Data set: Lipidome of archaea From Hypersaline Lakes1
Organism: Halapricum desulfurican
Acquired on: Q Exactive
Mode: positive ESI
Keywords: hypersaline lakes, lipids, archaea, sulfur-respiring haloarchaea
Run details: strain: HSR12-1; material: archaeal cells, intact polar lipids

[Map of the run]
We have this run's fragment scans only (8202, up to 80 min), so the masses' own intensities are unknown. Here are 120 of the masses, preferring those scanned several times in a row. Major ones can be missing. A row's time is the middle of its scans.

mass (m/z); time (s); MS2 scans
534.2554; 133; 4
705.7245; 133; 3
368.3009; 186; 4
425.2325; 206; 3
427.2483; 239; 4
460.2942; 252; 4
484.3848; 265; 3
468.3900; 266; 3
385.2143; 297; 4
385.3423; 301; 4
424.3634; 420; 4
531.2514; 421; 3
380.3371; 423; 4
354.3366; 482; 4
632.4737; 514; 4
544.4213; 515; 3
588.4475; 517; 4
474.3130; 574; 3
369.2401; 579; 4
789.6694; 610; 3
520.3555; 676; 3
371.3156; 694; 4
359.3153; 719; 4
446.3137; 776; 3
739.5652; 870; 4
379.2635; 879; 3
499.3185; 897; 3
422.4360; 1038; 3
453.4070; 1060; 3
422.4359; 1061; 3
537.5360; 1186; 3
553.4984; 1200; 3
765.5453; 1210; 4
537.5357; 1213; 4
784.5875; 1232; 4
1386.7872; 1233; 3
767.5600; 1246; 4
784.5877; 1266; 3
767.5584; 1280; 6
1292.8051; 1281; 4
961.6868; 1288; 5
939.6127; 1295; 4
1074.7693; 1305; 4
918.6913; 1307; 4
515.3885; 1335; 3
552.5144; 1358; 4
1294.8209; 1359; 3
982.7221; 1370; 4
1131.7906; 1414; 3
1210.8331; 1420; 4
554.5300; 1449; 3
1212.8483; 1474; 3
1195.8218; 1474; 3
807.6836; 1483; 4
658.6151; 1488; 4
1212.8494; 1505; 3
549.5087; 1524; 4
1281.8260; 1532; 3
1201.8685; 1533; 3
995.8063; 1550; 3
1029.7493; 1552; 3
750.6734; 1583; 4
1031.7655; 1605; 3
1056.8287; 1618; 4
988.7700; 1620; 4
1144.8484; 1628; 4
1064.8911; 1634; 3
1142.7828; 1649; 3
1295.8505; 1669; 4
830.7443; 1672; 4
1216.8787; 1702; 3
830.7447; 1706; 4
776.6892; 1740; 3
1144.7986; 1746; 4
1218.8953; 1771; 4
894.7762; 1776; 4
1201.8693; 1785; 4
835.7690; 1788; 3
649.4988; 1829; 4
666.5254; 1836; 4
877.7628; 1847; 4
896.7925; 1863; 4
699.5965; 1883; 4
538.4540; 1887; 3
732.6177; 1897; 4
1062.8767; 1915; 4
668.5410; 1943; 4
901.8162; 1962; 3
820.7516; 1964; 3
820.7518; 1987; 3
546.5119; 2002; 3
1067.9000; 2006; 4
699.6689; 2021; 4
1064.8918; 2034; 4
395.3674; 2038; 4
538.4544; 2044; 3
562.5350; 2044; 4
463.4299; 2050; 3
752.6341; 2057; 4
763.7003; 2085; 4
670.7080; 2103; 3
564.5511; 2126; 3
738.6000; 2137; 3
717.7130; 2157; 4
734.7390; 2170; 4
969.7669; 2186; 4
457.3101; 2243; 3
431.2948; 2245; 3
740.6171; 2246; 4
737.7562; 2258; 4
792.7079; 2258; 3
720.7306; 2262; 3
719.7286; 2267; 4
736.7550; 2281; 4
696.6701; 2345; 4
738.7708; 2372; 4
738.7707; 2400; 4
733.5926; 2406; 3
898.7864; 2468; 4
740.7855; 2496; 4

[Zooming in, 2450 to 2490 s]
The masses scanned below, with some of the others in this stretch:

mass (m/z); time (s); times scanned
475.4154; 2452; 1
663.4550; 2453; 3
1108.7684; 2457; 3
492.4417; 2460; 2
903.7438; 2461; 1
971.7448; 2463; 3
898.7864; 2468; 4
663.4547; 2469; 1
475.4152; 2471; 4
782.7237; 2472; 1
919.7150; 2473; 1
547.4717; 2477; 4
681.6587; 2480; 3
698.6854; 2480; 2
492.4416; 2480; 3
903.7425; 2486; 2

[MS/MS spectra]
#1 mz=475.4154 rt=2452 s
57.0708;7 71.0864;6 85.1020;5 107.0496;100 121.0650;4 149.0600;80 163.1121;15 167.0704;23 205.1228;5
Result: The ion is C31H55O3+. May be an in-source fragment. Confidence 1.00.
Peak formulas, by exact mass: 205.1228 = C13H17O2+; 167.0704 = C9H11O3+; 163.1121 = C11H15O+; 149.0600 = C9H9O2+; 121.0650 = C8H9O+; 107.0496 = C7H7O+; 85.1020 = C6H13+; 71.0864 = C5H11+; 57.0708 = C4H9+

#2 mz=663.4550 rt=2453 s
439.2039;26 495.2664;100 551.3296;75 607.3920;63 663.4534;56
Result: Level 2: Tris(2,4-di-tert-butylphenyl)phosphate | C42H63O4P | [M+H]+ | CC(C)(C)c1ccc(OP(=O)(Oc2ccc(C(C)(C)C)cc2C(C)(C)C)Oc2ccc(C(C)(C)C)cc2C(C)(C)C)c(C(C)(C)C)c1.
Peak formulas, by exact mass: 663.4534 = C42H64O4P+ precursor; 551.3296 = C34H48O4P+ (C8H16 lost)

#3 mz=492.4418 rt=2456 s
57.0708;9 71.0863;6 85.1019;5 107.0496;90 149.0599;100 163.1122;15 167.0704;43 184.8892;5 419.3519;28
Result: Likely formula C31H54O3 ([M+NH4]+, ion C31H58NO3+). Confidence 0.99.
Possible structures for C31H54O3 [M+NH4]+ (probability): octadecyl 3-(3-tert-butyl-4-hydroxyphenyl)propanoate, CCCCCCCCCCCCCCCCCCOC(=O)CCc1ccc(O)c(C(C)(C)C)c1, p=62%; tetradecyl 3-(3,5-ditert-butyl-4-hydroxyphenyl)propanoate, CCCCCCCCCCCCCCOC(=O)CCc1cc(C(C)(C)C)c(O)c(C(C)(C)C)c1, p=4%; none of these, p=34%
Peak formulas, by exact mass: 167.0704 = C9H11O3+; 163.1122 = C11H15O+; 149.0599 = C9H9O2+; 107.0496 = C7H7O+; 85.1019 = C6H13+; 71.0863 = C5H11+; 57.0708 = C4H9+

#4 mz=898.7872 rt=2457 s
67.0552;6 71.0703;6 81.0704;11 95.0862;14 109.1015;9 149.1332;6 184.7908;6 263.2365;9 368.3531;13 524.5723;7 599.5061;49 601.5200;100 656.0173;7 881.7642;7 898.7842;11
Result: Level 3: TG 54:5 | C57H100O6 | [M+NH4]+.
Peak formulas, by exact mass: 898.7842 = C57H104NO6+ precursor; 881.7642 = C57H101O6+ (NH3 lost); 599.5061 = C39H67O4+; 368.3531 = C23H46NO2+; 149.1332 = C11H17+; 109.1015 = C8H13+; 95.0862 = C7H11+; 81.0704 = C6H9+; 67.0552 = C5H7+

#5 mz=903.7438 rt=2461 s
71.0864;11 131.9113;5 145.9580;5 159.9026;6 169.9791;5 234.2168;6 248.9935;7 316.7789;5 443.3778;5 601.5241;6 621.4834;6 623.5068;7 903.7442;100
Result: The ion is C57H100NaO6+. Another ion of the same compound would help confirm this.

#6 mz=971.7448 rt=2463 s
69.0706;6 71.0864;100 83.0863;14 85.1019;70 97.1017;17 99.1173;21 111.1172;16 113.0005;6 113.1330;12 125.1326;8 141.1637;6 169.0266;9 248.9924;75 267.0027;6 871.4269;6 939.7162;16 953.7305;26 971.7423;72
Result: Fragments with one fitting formula: 113.1330 C8H17+, 111.1172 C8H15+, 99.1173 C7H15+, 97.1017 C7H13+, 85.1019 C6H13+, 83.0863 C6H11+, 69.0706 C5H9+.

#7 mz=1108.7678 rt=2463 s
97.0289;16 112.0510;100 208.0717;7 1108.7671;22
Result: Fragments with one fitting formula: 112.0510 C4H6N3O+, 97.0289 C5H5O2+.

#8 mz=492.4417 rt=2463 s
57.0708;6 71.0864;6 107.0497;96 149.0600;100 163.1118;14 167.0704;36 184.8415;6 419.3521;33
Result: Likely formula C31H54O3 ([M+NH4]+, ion C31H58NO3+). Confidence 0.99.
Possible structures for C31H54O3 [M+NH4]+ (probability): octadecyl 3-(3-tert-butyl-4-hydroxyphenyl)propanoate, CCCCCCCCCCCCCCCCCCOC(=O)CCc1ccc(O)c(C(C)(C)C)c1, p=62%; tetradecyl 3-(3,5-ditert-butyl-4-hydroxyphenyl)propanoate, CCCCCCCCCCCCCCOC(=O)CCc1cc(C(C)(C)C)c(O)c(C(C)(C)C)c1, p=4%; none of these, p=34%
Peak formulas, by exact mass: 167.0704 = C9H11O3+; 163.1118 = C11H15O+; 149.0600 = C9H9O2+; 107.0497 = C7H7O+; 71.0864 = C5H11+; 57.0708 = C4H9+

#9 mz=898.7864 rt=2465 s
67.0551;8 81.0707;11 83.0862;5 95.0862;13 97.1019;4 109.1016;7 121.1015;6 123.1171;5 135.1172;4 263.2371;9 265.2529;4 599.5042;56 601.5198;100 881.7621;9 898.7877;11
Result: Level 3: TG 54:5 | C57H100O6 | [M+NH4]+.
Peak formulas, by exact mass: 898.7877 = C57H104NO6+ precursor; 881.7621 = C57H101O6+ (NH3 lost); 265.2529 = C18H33O+; 135.1172 = C10H15+; 123.1171 = C9H15+; 121.1015 = C9H13+; 109.1016 = C8H13+; 97.1019 = C7H13+; 95.0862 = C7H11+; 83.0862 = C6H11+; 81.0707 = C6H9+; 67.0551 = C5H7+

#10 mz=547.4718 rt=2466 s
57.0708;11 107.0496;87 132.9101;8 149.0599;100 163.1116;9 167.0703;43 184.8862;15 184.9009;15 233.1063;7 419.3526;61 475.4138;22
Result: The ion is C35H63O4+. Confidence 0.99.
Peak formulas, by exact mass: 167.0703 = C9H11O3+; 163.1116 = C11H15O+; 149.0599 = C9H9O2+; 107.0496 = C7H7O+; 57.0708 = C4H9+

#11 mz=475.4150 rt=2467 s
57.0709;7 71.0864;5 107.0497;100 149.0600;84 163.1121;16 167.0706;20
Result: The ion is C31H55O3+. May be an in-source fragment. Confidence 1.00.
Peak formulas, by exact mass: 167.0706 = C9H11O3+; 163.1121 = C11H15O+; 149.0600 = C9H9O2+; 107.0497 = C7H7O+; 71.0864 = C5H11+; 57.0709 = C4H9+

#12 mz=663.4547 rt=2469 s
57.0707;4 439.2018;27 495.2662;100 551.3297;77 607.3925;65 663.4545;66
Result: Likely Tris(2,4-di-tert-butylphenyl)phosphate, CC(C)(C)c1ccc(OP(=O)(Oc2ccc(C(C)(C)C)cc2C(C)(C)C)Oc2ccc(C(C)(C)C)cc2C(C)(C)C)c(C(C)(C)C)c1 (C42H63O4P, [M+H]+). Confidence 0.79.
Possible structures for C42H63O4P [M+H]+ (probability): Tris(2,4-di-tert-butylphenyl)phosphate, CC(C)(C)c1ccc(OP(=O)(Oc2ccc(C(C)(C)C)cc2C(C)(C)C)Oc2ccc(C(C)(C)C)cc2C(C)(C)C)c(C(C)(C)C)c1, p=79%; tris(3,5-ditert-butylphenyl) phosphate, CC(C)(C)c1cc(OP(=O)(Oc2cc(C(C)(C)C)cc(C(C)(C)C)c2)Oc2cc(C(C)(C)C)cc(C(C)(C)C)c2)cc(C(C)(C)C)c1, p=4%; none of these, p=17%
Peak formulas, by exact mass: 663.4545 = C42H64O4P+ precursor; 607.3925 = C38H56O4P+ (C4H8 lost); 551.3297 = C34H48O4P+ (C8H16 lost); 57.0707 = C4H9+ (*C(C)(C)C)

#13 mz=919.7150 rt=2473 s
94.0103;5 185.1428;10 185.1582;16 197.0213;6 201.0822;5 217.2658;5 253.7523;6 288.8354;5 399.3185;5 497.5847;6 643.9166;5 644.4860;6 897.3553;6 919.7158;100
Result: This mass peaks at the same time as that of scan 4, and the two masses fit one molecule, C57H100O6, as [M+NH4]+ there and [M+K]+ here. So this ion is probably C57H100KO6+.

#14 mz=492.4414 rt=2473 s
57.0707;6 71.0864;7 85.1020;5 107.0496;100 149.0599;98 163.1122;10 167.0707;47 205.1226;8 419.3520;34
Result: Likely formula C31H54O3 ([M+NH4]+, ion C31H58NO3+). Confidence 0.99.
Possible structures for C31H54O3 [M+NH4]+ (probability): octadecyl 3-(3-tert-butyl-4-hydroxyphenyl)propanoate, CCCCCCCCCCCCCCCCCCOC(=O)CCc1ccc(O)c(C(C)(C)C)c1, p=62%; tetradecyl 3-(3,5-ditert-butyl-4-hydroxyphenyl)propanoate, CCCCCCCCCCCCCCOC(=O)CCc1cc(C(C)(C)C)c(O)c(C(C)(C)C)c1, p=4%; none of these, p=34%
Peak formulas, by exact mass: 205.1226 = C13H17O2+; 167.0707 = C9H11O3+; 163.1122 = C11H15O+; 149.0599 = C9H9O2+; 107.0496 = C7H7O+; 85.1020 = C6H13+; 71.0864 = C5H11+; 57.0707 = C4H9+

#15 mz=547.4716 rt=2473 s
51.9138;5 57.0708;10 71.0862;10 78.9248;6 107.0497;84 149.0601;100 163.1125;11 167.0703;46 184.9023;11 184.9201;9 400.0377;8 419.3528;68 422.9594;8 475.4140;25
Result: The ion is C35H63O4+. Confidence 0.99.
Peak formulas, by exact mass: 419.3528 = C27H47O3+ (C8H16O lost); 167.0703 = C9H11O3+; 163.1125 = C11H15O+; 149.0601 = C9H9O2+; 107.0497 = C7H7O+; 71.0862 = C5H11+; 57.0708 = C4H9+

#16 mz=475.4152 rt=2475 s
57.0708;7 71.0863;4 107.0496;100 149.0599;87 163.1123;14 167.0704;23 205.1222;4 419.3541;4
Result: The ion is C31H55O3+. May be an in-source fragment. Confidence 1.00.
Peak formulas, by exact mass: 419.3541 = C27H47O3+ (C4H8 lost); 167.0704 = C9H11O3+; 163.1123 = C11H15O+; 149.0599 = C9H9O2+; 107.0496 = C7H7O+; 71.0863 = C5H11+; 57.0708 = C4H9+

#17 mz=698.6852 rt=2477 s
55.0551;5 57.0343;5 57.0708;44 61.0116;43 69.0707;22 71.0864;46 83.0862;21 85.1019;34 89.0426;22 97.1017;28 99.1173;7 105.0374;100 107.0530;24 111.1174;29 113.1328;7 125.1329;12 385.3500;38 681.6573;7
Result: Fragments with one fitting formula: 125.1329 C9H17+, 113.1328 C8H17+, 111.1174 C8H15+, 99.1173 C7H15+, 97.1017 C7H13+, 85.1019 C6H13+, 83.0862 C6H11+.

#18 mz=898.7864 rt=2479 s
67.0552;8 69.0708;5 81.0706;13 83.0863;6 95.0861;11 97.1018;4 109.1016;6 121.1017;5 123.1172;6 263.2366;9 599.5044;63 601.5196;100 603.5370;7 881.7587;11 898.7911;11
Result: triacylglycerol; TG 54:5; C57H100O6; [M+NH4]+.
Peak formulas, by exact mass: 898.7911 = C57H104NO6+ precursor; 603.5370 = C39H71O4+; 599.5044 = C39H67O4+; 123.1172 = C9H15+; 121.1017 = C9H13+; 109.1016 = C8H13+; 97.1018 = C7H13+; 95.0861 = C7H11+; 83.0863 = C6H11+; 81.0706 = C6H9+; 69.0708 = C5H9+; 67.0552 = C5H7+

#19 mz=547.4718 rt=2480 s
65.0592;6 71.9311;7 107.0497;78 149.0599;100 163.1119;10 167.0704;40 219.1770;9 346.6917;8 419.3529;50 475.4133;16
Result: The ion is C35H63O4+. Confidence 0.99. Likely class: Fatty Acyls.
Peak formulas, by exact mass: 419.3529 = C27H47O3+ (C8H16O lost); 167.0704 = C9H11O3+; 163.1119 = C11H15O+; 149.0599 = C9H9O2+; 107.0497 = C7H7O+

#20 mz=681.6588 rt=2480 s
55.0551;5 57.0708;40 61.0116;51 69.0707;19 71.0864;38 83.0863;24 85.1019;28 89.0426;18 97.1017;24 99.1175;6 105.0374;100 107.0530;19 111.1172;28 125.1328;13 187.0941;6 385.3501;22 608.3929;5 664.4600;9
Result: Fragments with one fitting formula: 125.1328 C9H17+, 111.1172 C8H15+, 99.1175 C7H15+, 97.1017 C7H13+, 85.1019 C6H13+, 83.0863 C6H11+.

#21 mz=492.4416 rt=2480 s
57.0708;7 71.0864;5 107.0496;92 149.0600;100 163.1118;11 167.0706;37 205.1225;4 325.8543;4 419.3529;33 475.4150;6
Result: Likely formula C31H54O3 ([M+NH4]+, ion C31H58NO3+). Confidence 0.99.
Possible structures for C31H54O3 [M+NH4]+ (probability): octadecyl 3-(3-tert-butyl-4-hydroxyphenyl)propanoate, CCCCCCCCCCCCCCCCCCOC(=O)CCc1ccc(O)c(C(C)(C)C)c1, p=62%; tetradecyl 3-(3,5-ditert-butyl-4-hydroxyphenyl)propanoate, CCCCCCCCCCCCCCOC(=O)CCc1cc(C(C)(C)C)c(O)c(C(C)(C)C)c1, p=4%; none of these, p=34%
Peak formulas, by exact mass: 419.3529 = C27H47O3+ (C4H11N lost); 205.1225 = C13H17O2+; 167.0706 = C9H11O3+; 163.1118 = C11H15O+; 149.0600 = C9H9O2+; 107.0496 = C7H7O+; 71.0864 = C5H11+; 57.0708 = C4H9+

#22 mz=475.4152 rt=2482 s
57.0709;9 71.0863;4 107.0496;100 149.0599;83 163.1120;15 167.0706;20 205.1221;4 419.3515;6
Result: The ion is C31H55O3+. May be an in-source fragment. Confidence 1.00.
Peak formulas, by exact mass: 167.0706 = C9H11O3+; 163.1120 = C11H15O+; 149.0599 = C9H9O2+; 107.0496 = C7H7O+; 71.0863 = C5H11+; 57.0709 = C4H9+

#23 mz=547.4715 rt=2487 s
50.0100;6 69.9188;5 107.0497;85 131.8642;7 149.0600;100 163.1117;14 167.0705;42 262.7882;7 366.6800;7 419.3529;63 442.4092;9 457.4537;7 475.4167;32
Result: The ion is C35H63O4+. Confidence 0.99. Likely class: Fatty Acyls.
Peak formulas, by exact mass: 475.4167 = C31H55O3+ (C4H8O lost); 419.3529 = C27H47O3+ (C8H16O lost); 167.0705 = C9H11O3+; 163.1117 = C11H15O+; 149.0600 = C9H9O2+; 107.0497 = C7H7O+

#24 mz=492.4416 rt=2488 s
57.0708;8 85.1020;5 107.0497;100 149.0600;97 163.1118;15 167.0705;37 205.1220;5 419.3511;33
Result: Likely formula C31H54O3 ([M+NH4]+, ion C31H58NO3+). Confidence 0.99.
Possible structures for C31H54O3 [M+NH4]+ (probability): octadecyl 3-(3-tert-butyl-4-hydroxyphenyl)propanoate, CCCCCCCCCCCCCCCCCCOC(=O)CCc1ccc(O)c(C(C)(C)C)c1, p=62%; tetradecyl 3-(3,5-ditert-butyl-4-hydroxyphenyl)propanoate, CCCCCCCCCCCCCCOC(=O)CCc1cc(C(C)(C)C)c(O)c(C(C)(C)C)c1, p=4%; none of these, p=34%
Peak formulas, by exact mass: 167.0705 = C9H11O3+; 163.1118 = C11H15O+; 149.0600 = C9H9O2+; 107.0497 = C7H7O+; 85.1020 = C6H13+; 57.0708 = C4H9+

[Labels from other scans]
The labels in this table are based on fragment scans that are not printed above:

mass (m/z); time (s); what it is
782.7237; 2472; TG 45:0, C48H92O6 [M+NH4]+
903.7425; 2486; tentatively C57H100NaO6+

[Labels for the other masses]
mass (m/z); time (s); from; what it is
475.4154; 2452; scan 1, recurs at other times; C31H55O3+ (perhaps background, or a peak's tail)
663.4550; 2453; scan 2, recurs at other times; putatively Tris(2,4-di-tert-butylphenyl)phosphate, C42H63O4P [M+H]+, usually a lab contaminant (perhaps background, or a peak's tail)
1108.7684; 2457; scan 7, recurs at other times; unassigned (perhaps background, or a peak's tail)
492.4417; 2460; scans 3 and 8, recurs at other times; probably C31H54O3 [M+NH4]+ (perhaps background, or a peak's tail)
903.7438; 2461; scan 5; probably C57H100NaO6+
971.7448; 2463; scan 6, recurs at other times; unassigned (perhaps background, or a peak's tail)
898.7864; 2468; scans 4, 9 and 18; TG 54:5, C57H100O6 [M+NH4]+
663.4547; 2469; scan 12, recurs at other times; likely Tris(2,4-di-tert-butylphenyl)phosphate, C42H63O4P [M+H]+, usually a lab contaminant (perhaps background, or a peak's tail)
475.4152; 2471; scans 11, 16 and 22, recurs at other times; C31H55O3+ (perhaps background, or a peak's tail)
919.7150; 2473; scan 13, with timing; probably [M+K]+ of the molecule that gives 898.7864 (TG 54:5)
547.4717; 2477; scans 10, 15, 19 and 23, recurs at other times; C35H63O4+ (perhaps background, or a peak's tail)
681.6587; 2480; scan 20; unassigned
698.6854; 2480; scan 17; unassigned
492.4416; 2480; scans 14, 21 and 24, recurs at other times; probably C31H54O3 [M+NH4]+ (perhaps background, or a peak's tail)

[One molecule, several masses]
- At 2468 s, 2 masses probably come from one molecule, TG 54:5 (C57H100O6): 898.7864 [M+NH4]+ and 919.7150 [M+K]+.